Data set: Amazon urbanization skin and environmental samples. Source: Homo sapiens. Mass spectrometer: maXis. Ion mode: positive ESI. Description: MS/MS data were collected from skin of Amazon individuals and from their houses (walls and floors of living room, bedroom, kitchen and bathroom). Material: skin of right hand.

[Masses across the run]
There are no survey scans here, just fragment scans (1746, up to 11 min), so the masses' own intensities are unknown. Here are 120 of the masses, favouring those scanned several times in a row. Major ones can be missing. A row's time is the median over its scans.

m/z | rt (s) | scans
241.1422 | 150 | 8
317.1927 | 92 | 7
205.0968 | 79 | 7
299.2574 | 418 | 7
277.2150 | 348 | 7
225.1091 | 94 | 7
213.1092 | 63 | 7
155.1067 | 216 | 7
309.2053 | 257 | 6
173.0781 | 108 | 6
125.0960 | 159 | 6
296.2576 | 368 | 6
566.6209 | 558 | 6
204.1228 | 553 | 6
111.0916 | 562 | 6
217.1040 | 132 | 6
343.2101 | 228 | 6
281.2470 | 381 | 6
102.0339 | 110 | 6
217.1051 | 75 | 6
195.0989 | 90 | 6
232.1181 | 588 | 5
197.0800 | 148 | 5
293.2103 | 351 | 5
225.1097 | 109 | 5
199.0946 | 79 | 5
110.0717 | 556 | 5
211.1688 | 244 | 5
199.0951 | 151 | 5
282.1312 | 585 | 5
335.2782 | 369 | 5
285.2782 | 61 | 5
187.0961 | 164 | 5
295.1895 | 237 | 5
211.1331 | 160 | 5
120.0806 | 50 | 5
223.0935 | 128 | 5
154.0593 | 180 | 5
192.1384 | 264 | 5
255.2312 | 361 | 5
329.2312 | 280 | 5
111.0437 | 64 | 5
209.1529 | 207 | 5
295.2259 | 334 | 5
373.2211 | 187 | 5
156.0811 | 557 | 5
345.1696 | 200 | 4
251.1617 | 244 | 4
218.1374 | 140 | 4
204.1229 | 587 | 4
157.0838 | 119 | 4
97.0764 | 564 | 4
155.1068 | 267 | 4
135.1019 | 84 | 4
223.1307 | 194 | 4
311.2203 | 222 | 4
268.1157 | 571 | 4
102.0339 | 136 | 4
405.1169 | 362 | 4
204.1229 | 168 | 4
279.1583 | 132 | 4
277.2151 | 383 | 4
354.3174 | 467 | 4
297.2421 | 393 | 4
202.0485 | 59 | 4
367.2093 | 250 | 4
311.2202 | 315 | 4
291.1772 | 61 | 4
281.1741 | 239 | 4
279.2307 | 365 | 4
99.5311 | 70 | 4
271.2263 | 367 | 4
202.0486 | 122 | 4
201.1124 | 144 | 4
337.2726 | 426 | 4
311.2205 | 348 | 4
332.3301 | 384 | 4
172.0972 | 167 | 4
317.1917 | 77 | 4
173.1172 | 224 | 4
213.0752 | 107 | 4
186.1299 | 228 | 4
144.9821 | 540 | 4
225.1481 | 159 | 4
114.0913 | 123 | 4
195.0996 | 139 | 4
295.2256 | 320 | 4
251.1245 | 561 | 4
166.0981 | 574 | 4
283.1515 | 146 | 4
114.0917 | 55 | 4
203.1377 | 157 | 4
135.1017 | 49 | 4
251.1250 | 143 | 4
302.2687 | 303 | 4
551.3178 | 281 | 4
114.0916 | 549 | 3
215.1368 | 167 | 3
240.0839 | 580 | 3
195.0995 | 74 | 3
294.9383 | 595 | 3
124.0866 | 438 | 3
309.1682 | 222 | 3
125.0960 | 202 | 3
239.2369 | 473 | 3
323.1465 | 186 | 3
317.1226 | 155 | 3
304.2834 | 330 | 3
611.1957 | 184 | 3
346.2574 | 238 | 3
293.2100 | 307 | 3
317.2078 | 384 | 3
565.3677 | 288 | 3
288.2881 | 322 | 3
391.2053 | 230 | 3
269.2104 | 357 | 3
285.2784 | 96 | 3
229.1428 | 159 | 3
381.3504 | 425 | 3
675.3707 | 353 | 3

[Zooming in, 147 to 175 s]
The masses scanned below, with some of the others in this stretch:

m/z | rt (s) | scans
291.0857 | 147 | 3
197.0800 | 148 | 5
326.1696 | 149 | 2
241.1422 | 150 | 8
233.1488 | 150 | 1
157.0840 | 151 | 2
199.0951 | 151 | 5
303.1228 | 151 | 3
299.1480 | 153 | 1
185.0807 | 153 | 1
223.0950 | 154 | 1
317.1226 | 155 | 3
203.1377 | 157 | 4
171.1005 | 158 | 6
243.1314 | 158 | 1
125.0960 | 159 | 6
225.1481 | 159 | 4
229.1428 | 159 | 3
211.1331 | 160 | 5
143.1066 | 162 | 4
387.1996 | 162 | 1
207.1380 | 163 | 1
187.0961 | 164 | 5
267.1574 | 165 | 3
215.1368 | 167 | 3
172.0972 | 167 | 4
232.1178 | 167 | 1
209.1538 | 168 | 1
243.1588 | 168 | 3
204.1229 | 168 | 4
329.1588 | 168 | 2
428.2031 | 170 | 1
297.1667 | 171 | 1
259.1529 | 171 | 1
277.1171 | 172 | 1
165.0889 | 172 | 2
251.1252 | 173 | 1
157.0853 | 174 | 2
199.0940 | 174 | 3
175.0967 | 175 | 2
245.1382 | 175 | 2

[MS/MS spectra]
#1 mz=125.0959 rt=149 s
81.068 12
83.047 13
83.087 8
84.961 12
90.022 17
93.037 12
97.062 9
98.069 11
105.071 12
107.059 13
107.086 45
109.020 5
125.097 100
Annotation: The ion is C8H13O+. A better scan would help confirm this.

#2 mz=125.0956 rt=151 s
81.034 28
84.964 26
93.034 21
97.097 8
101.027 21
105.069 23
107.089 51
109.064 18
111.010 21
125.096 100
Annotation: The ion is C8H13O+. A better scan would help confirm this.

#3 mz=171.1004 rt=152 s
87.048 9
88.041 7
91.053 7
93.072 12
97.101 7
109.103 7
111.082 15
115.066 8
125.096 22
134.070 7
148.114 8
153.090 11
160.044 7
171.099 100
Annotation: Mass differences fit H2O to 153.090, CH2O2 to 125.096. By mass alone: 97.101 C7H13+. No formula scored well. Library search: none.

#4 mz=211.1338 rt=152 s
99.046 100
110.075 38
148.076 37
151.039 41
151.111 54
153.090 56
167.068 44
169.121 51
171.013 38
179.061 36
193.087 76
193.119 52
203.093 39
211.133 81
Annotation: Ion formula probably C12H19O3+. Some main peaks are unassigned, so the spectrum may be mixed.

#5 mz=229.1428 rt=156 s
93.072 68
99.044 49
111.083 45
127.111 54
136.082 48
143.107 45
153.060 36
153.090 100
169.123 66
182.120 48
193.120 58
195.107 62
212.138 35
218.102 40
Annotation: Ion formula probably C12H21O4+. Some main peaks are unassigned, so the spectrum may be mixed.

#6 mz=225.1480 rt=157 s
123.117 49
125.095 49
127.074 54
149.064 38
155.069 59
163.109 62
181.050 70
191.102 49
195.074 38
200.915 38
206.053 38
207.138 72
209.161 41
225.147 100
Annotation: Ion formula probably C13H21O3+. Some main peaks are unassigned, so the spectrum may be mixed.

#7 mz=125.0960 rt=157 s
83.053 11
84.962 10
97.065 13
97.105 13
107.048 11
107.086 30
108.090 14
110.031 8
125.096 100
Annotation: The ion is C8H13O+. A better scan would help confirm this.

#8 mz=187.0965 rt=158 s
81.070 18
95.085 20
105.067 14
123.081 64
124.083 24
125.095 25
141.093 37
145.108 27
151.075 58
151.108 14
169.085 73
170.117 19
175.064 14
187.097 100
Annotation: The ion is C9H15O4+.

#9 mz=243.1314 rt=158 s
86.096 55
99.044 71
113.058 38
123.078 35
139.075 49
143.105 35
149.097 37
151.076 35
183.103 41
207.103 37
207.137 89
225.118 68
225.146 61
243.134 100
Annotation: By mass alone: 86.096 C5H12N+. Commonly read as 86.096 (leucine or isoleucine immonium), though other structures fit. No formula scored well. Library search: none.

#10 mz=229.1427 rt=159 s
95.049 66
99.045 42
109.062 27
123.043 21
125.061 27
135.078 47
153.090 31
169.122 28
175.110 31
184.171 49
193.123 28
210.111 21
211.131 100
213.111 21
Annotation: Ion formula probably C12H21O4+. Some main peaks are unassigned, so the spectrum may be mixed.

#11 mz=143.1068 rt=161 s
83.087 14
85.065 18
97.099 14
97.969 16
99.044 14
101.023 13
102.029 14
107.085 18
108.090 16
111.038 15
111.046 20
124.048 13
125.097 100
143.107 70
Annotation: Mass differences fit H2O to 125.097, 2 H2O to 107.085. By mass alone: 125.097 C8H13O+. No formula scored well. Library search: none.

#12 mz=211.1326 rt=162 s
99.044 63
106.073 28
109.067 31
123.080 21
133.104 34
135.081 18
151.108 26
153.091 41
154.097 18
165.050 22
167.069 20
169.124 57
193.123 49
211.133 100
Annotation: The ion is C12H19O3+. Some main peaks are unassigned, so the spectrum may be mixed.

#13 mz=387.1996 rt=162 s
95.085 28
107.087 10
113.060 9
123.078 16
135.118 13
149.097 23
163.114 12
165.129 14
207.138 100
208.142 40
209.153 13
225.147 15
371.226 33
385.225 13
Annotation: Ion formula probably C19H31O8+. (p = 0.57).
Structure candidates for C19H30O8 [M+H]+, most likely first:
  Macarangioside D, CC(C=CC1C(CO)=CC(=O)CC1(C)C)OC1OC(CO)C(O)C(O)C1O, p=0.18
  CC(=O)C=CC12OC1(C)CC(OC1OC(CO)C(O)C(O)C1O)CC2(C)C, p=0.10
  CC(=O)C=CC1=C(C)C(OC2OC(CO)C(O)C(O)C2O)C(O)CC1(C)C, p=0.03
  something else, p=0.69
Fragment ions:
  95.085 C7H11+
  113.060 C6H9O2+
  149.097 C10H13O+
  207.138 C13H19O2+ (C6H12O6 lost)
  209.153 C13H21O2+ (C6H10O6 lost)
  225.147 C13H21O3+ (C6H10O5 lost)

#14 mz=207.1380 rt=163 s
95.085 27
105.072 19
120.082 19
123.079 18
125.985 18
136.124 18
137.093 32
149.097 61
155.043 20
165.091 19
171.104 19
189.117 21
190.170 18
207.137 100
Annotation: Mass differences fit C3H6 to 165.091. By mass alone: 149.097 C10H13O+. No formula scored well. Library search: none.

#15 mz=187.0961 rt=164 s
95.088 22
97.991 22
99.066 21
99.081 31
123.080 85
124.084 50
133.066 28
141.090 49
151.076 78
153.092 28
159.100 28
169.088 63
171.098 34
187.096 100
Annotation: C9H15O4+; most likely C9H14O4 as [M+H]+. No structure assigned.

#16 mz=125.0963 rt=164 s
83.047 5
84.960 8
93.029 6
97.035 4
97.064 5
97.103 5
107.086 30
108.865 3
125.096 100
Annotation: C8H13O+; most likely C8H12O as [M+H]+. No structure assigned. (p = 0.90). Likely class: Organooxygen compounds. A better scan would help confirm this.
Structure candidates for C8H12O [M+H]+, most likely first:
  2,6-Octadienal, CC=CCCC=CC=O, p=0.07
  1-(5-methylcyclopenten-1-yl)ethanone, CC(=O)C1=CCCC1C, p=0.05
  1-(3-methylcyclopent-3-en-1-yl)ethanone, CC(=O)C1CC=C(C)C1, p=0.04
  something else, p=0.84
Fragment ions:
  97.064 C6H9O+ (C2H4 lost)
  107.086 C8H11+ (H2O lost)
  125.096 C8H13O+ precursor

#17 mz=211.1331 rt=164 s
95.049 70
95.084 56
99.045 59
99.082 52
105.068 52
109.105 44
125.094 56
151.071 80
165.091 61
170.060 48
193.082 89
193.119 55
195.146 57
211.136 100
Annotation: Ion formula probably C12H19O3+. Some main peaks are unassigned, so the spectrum may be mixed.

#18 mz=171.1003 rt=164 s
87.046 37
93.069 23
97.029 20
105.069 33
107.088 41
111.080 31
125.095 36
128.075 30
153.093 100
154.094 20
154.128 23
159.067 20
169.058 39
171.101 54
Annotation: Ion formula probably C9H15O3+. A better scan would help confirm this.

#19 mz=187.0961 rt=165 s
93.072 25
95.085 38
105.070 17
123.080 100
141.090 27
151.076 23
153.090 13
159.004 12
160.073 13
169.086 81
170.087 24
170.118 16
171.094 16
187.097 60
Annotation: The ion is C9H15O4+. (p = 1.00).
Fragment ions:
  95.085 C7H11+ (C2H4O4 lost)
  105.070 C8H9+
  123.080 C8H11O+ (CH2O2 + H2O lost)
  141.090 C8H13O2+ (CH2O2 lost)
  151.076 C9H11O2+ (2 H2O lost)
  169.086 C9H13O3+ (H2O lost)
  187.097 C9H15O4+ precursor

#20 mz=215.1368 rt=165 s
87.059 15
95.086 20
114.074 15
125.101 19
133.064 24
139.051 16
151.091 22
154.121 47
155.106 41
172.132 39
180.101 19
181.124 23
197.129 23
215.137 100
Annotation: No formula scored well. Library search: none.

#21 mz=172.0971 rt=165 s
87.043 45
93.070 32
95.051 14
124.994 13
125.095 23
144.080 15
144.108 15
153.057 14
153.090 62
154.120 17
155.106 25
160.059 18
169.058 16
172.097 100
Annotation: Ion formula probably C8H14NO3+. Some main peaks are unassigned, so the spectrum may be mixed.

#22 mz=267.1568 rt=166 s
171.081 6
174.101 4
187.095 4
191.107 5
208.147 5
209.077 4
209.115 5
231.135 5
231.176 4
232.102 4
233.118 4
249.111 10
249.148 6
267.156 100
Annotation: Ion formula probably C13H24NaO4+. This spectrum alone may not be enough to confirm it.

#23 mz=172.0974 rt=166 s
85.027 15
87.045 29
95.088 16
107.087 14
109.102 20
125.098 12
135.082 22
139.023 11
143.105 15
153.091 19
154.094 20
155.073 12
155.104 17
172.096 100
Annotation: C8H14NO3+; most likely C8H13NO3 as [M+H]+. No structure assigned.

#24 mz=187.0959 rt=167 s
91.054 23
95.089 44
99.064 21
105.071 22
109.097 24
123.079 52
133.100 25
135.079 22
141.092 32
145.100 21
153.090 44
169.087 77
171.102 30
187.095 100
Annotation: Mass differences fit CH2O2 + H2O to 123.079. By mass alone: 171.102 C9H15O3+, 141.092 C8H13O2+. No formula scored well. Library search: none.

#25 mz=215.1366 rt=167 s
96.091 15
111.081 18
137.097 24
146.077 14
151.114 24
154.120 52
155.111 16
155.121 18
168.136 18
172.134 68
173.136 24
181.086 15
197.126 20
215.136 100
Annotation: Mass differences fit H2O to 197.126. No formula scored well. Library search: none.

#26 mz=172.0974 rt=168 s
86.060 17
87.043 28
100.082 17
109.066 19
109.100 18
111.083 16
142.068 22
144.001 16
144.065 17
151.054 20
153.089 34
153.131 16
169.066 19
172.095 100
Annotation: C8H14NO3+; most likely C8H13NO3 as [M+H]+. No structure assigned. Some main peaks are unassigned, so the spectrum may be mixed.

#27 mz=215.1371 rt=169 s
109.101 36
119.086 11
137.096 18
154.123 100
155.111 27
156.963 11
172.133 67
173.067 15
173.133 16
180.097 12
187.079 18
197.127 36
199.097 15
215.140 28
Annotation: Mass differences fit H2O to 197.127. By mass alone: 109.101 C8H13+. No formula scored well. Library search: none.

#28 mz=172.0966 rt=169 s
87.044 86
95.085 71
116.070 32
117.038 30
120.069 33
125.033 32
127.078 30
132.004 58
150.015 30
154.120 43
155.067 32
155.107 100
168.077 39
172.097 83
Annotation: C8H14NO3+; most likely C8H13NO3 as [M+H]+. No structure assigned. Some main peaks are unassigned, so the spectrum may be mixed.

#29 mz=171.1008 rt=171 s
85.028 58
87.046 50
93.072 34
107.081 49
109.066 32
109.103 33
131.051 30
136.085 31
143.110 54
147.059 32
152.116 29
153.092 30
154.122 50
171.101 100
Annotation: Ion formula probably C9H15O3+. Some main peaks are unassigned, so the spectrum may be mixed.

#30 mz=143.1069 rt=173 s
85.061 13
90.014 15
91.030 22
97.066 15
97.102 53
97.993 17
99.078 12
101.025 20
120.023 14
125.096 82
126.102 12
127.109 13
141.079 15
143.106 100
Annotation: C8H15O2+; most likely C8H14O2 as [M+H]+. No structure assigned.

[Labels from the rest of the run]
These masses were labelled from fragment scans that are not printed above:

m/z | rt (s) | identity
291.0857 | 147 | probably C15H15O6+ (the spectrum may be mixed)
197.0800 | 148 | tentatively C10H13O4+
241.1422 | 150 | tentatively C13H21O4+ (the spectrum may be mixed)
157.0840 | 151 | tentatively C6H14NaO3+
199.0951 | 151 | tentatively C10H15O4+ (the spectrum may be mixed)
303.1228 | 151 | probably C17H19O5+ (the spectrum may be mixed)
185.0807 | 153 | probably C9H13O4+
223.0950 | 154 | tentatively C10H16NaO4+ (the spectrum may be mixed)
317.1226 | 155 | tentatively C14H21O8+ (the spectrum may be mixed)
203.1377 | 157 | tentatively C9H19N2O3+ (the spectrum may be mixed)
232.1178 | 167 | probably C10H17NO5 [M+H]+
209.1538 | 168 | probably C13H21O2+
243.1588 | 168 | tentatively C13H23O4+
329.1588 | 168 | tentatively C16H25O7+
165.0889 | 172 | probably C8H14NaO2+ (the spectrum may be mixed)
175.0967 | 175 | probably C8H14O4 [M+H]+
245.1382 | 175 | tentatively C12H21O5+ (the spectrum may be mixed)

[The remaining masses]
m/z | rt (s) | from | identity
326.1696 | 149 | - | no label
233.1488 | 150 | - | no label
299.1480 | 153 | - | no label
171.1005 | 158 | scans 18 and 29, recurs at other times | tentatively C9H15O3+ (perhaps background, or a peak's tail)
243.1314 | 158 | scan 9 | no label
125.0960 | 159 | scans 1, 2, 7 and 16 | probably C8H12O [M+H]+
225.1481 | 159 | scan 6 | tentatively C13H21O3+ (the spectrum may be mixed)
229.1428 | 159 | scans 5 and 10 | tentatively C12H21O4+ (the spectrum may be mixed)
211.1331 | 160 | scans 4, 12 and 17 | tentatively C12H19O3+ (the spectrum may be mixed)
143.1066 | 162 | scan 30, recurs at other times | probably C8H14O2 [M+H]+ (perhaps background, or a peak's tail)
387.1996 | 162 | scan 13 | tentatively C19H31O8+
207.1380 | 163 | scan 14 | no label
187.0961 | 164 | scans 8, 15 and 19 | probably C9H14O4 [M+H]+
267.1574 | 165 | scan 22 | tentatively C13H24NaO4+
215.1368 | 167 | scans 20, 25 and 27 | no label
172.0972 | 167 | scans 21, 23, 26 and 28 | probably C8H13NO3 [M+H]+
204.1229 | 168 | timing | probably [M+NH4]+ of the molecule that gives 187.0961 (C9H14O4)
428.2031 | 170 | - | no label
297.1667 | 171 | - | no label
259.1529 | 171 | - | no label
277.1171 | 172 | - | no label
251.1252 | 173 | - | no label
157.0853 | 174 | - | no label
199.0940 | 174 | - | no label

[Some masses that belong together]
- At 164 s, 2 masses probably come from one molecule, C9H14O4: 187.0961 [M+H]+ and 204.1229 [M+NH4]+.